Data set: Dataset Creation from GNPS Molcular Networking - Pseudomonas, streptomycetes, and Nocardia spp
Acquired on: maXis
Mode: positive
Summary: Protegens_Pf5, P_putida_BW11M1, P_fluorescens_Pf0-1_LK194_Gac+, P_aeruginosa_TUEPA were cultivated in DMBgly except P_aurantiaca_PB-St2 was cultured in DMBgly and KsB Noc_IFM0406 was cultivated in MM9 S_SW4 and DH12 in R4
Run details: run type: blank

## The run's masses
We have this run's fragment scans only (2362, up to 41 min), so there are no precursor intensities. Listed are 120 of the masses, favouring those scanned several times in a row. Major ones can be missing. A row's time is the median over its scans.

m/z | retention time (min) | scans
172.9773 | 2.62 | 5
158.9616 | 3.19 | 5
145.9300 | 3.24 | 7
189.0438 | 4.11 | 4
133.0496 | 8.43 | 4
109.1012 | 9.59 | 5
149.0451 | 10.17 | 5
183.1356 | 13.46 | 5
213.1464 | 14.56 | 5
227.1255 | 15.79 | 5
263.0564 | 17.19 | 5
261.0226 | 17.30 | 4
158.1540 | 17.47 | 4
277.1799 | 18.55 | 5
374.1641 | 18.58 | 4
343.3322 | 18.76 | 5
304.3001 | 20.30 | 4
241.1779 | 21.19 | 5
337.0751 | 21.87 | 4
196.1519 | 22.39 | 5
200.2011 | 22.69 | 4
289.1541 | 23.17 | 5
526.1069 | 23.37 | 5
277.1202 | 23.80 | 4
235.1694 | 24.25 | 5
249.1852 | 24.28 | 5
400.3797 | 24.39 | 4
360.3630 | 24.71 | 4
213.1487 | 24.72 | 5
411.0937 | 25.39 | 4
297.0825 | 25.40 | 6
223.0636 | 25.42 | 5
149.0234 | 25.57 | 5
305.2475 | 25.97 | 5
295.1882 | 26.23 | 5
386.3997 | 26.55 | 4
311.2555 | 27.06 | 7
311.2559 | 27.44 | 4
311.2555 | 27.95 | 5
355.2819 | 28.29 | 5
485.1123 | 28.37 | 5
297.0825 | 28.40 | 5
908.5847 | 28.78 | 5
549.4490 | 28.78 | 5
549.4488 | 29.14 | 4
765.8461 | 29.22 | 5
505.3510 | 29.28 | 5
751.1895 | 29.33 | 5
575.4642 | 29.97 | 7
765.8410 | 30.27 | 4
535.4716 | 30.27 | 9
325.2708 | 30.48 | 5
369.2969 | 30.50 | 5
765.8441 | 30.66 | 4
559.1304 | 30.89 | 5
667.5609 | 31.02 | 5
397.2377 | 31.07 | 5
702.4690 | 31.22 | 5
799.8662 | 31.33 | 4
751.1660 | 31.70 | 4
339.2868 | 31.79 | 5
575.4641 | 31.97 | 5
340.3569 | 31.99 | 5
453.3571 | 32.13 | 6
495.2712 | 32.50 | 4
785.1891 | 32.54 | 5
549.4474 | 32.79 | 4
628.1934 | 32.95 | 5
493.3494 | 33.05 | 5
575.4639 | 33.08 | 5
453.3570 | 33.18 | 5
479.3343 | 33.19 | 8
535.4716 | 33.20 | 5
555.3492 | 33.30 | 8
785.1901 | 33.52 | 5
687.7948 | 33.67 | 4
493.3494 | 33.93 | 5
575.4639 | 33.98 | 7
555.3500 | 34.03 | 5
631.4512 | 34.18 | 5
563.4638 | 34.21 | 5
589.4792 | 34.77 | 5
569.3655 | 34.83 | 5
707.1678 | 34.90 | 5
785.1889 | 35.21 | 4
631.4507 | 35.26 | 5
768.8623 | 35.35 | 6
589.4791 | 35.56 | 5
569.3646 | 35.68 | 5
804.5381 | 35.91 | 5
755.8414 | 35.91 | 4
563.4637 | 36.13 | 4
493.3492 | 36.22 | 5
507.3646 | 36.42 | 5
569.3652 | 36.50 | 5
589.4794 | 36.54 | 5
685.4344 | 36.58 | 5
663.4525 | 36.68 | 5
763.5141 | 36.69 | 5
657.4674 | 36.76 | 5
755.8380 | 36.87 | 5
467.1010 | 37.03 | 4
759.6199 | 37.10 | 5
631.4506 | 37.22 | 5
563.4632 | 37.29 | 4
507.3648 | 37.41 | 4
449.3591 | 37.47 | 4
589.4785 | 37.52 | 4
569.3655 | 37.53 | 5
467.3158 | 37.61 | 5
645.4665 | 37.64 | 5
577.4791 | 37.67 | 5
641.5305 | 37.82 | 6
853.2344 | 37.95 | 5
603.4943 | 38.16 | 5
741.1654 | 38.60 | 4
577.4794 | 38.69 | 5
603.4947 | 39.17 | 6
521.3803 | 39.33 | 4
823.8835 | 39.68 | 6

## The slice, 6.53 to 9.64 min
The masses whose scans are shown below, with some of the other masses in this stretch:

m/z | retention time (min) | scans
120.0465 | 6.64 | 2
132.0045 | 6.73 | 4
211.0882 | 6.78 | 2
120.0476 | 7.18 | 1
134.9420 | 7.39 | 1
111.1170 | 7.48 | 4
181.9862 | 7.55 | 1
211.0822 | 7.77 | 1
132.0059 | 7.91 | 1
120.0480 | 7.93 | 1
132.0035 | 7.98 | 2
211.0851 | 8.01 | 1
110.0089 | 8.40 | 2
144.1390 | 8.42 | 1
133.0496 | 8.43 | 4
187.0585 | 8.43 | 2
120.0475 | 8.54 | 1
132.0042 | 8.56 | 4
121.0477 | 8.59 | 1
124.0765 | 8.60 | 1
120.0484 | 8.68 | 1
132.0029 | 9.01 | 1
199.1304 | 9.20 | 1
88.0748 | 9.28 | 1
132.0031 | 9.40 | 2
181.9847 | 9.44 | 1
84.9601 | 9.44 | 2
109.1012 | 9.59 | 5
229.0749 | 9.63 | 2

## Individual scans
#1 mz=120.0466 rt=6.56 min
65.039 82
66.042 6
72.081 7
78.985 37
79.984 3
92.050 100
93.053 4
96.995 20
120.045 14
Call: Ion C7H6NO+, likely [M+H]+ of C7H5NO; structure open. (p = 0.87).
Structure candidates for C7H5NO [M+H]+, most likely first:
- Benzoxazole, c1ccc2ocnc2c1 (0.12)
- Anthranil, c1ccc2nocc2c1 (0.09)
- 2-Hydroxybenzonitrile, N#Cc1ccccc1O (0.04)
- none of these (0.75)
Peak formulas, by exact mass:
- 65.039: C5H5+ (loss of C2HNO)
- 92.050: C6H6N+ (loss of CO)
- 120.045: C7H6NO+ (precursor)

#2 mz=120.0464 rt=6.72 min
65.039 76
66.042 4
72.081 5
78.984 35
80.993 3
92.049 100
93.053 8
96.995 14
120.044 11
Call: Ion C7H6NO+, likely [M+H]+ of C7H5NO; structure open. (p = 0.87).
Structure candidates for C7H5NO [M+H]+, most likely first:
- Benzoxazole, c1ccc2ocnc2c1 (0.12)
- Anthranil, c1ccc2nocc2c1 (0.09)
- 2-Hydroxybenzonitrile, N#Cc1ccccc1O (0.04)
- none of these (0.75)
Peak formulas, by exact mass:
- 65.039: C5H5+ (loss of C2HNO)
- 92.049: C6H6N+ (loss of CO)
- 120.044: C7H6NO+ (precursor)

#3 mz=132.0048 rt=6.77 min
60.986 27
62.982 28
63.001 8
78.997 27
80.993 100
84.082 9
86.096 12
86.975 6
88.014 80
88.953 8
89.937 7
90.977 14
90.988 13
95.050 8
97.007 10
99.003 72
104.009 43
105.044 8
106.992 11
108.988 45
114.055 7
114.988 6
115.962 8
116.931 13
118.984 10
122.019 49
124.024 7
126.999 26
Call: Reads as metal adduct ion. (p = 0.74)

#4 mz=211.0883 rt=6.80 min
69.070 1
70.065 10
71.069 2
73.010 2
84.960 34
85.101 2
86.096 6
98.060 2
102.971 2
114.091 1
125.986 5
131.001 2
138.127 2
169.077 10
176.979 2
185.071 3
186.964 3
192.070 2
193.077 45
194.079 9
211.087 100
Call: Ion C13H11N2O+, likely [M+H]+ of C13H10N2O; structure open.

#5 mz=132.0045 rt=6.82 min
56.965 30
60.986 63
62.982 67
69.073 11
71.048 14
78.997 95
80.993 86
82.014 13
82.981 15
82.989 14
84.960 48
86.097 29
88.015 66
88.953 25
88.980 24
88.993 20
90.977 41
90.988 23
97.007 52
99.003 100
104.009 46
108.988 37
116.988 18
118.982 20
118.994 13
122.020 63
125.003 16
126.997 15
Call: Reads as metal adduct ion. (p = 0.74)

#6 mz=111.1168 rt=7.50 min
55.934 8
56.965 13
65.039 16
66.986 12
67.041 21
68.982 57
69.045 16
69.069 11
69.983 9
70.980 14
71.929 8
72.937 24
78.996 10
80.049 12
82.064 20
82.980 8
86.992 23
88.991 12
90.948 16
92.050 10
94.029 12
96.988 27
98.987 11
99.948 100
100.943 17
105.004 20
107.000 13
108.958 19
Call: Ion formula probably C8H15+. Some main peaks are unassigned, so the spectrum may be mixed.

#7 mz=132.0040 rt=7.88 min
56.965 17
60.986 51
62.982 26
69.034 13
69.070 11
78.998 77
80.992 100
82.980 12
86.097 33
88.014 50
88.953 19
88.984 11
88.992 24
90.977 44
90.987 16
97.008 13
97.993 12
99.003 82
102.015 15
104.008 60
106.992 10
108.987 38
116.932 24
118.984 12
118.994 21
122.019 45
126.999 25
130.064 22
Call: Reads as metal adduct ion. (p = 0.74)

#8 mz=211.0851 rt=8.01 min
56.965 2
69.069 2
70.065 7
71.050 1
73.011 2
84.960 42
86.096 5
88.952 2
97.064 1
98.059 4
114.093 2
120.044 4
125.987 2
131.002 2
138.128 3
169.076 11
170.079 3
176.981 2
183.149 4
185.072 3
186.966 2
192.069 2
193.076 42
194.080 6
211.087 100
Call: Ion C13H11N2O+, likely [M+H]+ of C13H10N2O; structure open.

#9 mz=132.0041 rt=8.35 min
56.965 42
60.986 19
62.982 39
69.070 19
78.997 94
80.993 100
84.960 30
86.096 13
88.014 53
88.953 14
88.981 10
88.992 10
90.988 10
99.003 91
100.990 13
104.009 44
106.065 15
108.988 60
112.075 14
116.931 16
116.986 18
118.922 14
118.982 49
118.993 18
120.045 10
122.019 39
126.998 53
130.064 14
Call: Reads as metal adduct ion. (p = 0.74)

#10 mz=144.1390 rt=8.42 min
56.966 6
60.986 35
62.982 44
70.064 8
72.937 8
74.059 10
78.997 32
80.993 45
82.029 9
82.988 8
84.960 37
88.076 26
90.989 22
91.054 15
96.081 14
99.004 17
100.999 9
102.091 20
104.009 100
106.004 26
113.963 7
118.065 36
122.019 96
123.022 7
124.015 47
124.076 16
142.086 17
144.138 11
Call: Ion C8H18NO+, likely [M+H]+ of C8H17NO; structure open. Some main peaks are unassigned, so the spectrum may be mixed.

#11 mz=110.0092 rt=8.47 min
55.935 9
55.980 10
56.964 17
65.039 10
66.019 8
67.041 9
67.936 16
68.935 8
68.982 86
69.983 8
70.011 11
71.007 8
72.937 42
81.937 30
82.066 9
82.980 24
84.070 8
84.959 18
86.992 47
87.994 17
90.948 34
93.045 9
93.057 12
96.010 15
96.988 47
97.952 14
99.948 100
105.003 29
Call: Reads as inorganic or metal-containing ion. A better scan would help confirm this. (p = 0.77)

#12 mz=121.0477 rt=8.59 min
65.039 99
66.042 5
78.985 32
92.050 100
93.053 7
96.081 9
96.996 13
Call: Ion C7H6NO+, likely [M+H-H2O]+ of C7H7NO2; structure open. The selected precursor is its M+1 isotope peak. (p = 0.77)

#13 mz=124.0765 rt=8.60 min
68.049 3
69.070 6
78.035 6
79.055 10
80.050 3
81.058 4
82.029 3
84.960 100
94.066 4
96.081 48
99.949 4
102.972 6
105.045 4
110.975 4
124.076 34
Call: The ion is C7H10NO+. Some main peaks are unassigned, so the spectrum may be mixed.

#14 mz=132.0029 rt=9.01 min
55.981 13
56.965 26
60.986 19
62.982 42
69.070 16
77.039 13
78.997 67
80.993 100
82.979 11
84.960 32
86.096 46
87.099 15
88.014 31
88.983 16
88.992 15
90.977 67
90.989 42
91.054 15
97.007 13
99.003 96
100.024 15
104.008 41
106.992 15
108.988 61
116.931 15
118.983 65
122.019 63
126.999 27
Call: Reads as metal adduct ion. (p = 0.74)

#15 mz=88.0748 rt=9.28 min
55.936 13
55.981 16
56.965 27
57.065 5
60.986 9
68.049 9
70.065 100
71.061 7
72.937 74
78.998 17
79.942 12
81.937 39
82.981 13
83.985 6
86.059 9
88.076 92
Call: Ion C4H10NO+, likely [M+H]+ of C4H9NO; structure open. Some main peaks are unassigned, so the spectrum may be mixed.

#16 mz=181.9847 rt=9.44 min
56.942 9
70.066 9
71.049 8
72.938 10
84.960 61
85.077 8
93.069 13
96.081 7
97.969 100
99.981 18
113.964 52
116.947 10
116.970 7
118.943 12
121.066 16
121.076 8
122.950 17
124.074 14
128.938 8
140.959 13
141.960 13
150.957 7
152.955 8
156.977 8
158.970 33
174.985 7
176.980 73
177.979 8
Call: Reads as inorganic or metal-containing ion. (p = 0.80)

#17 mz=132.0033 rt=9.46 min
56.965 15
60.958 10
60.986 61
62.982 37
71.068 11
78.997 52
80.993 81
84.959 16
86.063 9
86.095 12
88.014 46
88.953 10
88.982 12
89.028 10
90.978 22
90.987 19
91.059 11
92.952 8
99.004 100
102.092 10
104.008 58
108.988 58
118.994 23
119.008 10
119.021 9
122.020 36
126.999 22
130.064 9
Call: Reads as metal adduct ion. (p = 0.74)

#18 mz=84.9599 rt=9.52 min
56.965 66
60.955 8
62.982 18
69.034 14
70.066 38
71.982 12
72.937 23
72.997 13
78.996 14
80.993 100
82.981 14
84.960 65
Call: Reads as inorganic or metal-containing ion. (p = 0.80)

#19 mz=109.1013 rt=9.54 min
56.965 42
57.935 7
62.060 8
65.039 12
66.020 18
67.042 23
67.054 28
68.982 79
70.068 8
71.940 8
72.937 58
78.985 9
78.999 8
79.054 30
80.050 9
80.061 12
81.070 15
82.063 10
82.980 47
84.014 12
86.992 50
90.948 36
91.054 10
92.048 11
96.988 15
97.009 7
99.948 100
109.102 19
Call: The ion is C8H13+. Some main peaks are unassigned, so the spectrum may be mixed.

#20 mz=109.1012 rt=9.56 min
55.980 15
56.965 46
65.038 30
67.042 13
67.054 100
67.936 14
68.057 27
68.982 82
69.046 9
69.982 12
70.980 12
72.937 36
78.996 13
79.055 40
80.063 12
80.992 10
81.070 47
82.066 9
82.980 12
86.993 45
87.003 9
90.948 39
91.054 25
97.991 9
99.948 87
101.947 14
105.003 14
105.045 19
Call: The ion is C8H13+. Some main peaks are unassigned, so the spectrum may be mixed.

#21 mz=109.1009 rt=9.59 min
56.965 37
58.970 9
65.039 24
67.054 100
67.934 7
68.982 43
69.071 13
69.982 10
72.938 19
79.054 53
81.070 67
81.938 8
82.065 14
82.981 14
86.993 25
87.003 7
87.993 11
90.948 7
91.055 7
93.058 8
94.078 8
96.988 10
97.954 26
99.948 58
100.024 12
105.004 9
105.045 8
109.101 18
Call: Ion formula probably C8H13+.

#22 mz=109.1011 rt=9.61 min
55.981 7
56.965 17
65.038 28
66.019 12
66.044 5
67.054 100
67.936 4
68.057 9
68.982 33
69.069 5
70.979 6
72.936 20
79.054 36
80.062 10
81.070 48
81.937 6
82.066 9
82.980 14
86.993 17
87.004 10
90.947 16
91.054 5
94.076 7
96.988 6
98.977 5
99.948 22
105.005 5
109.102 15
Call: Ion formula probably C8H13+. (p = 0.88).
Peak formulas, by exact mass:
- 65.038: C5H5+ (loss of C3H8)
- 67.054: C5H7+ (loss of C3H6)
- 69.069: C5H9+ (loss of C3H4)
- 79.054: C6H7+ (loss of C2H6)
- 81.070: C6H9+ (loss of C2H4)
- 109.102: C8H13+ (precursor)

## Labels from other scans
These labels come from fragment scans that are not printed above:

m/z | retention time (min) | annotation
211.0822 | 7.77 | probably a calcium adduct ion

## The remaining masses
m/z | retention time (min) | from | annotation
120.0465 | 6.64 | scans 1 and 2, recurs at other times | probably C7H5NO [M+H]+ (perhaps background, or a peak's tail)
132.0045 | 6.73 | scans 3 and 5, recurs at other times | probably a metal adduct ion (perhaps background, or a peak's tail)
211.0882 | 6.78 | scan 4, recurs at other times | probably C13H10N2O [M+H]+ (perhaps background, or a peak's tail)
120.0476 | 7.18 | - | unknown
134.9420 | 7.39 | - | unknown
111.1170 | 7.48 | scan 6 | tentatively C8H15+ (the spectrum may be mixed)
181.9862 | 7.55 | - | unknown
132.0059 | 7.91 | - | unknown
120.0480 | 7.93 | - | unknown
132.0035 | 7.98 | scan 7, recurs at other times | probably a metal adduct ion (perhaps background, or a peak's tail)
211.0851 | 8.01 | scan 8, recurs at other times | probably C13H10N2O [M+H]+ (perhaps background, or a peak's tail)
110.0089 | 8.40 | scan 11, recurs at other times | probably an inorganic or metal-containing ion (perhaps background, or a peak's tail)
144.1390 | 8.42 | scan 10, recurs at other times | probably C8H17NO [M+H]+ (the spectrum may be mixed) (perhaps background, or a peak's tail)
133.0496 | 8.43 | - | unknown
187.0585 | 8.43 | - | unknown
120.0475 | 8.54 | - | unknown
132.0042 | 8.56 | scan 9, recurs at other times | probably a metal adduct ion (perhaps background, or a peak's tail)
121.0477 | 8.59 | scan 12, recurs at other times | perhaps an isotope peak of C7H6NO+ (perhaps background, or a peak's tail)
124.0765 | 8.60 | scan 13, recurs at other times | probably C7H10NO+ (the spectrum may be mixed) (perhaps background, or a peak's tail)
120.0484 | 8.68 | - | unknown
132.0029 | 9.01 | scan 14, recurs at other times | probably a metal adduct ion (perhaps background, or a peak's tail)
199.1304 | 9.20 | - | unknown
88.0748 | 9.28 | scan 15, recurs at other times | probably C4H9NO [M+H]+ (the spectrum may be mixed) (perhaps background, or a peak's tail)
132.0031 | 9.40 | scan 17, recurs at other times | probably a metal adduct ion (perhaps background, or a peak's tail)
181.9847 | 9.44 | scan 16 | probably an inorganic or metal-containing ion
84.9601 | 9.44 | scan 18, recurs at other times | probably an inorganic or metal-containing ion (perhaps background, or a peak's tail)
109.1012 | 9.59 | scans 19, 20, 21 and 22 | probably C8H13+ (the spectrum may be mixed)
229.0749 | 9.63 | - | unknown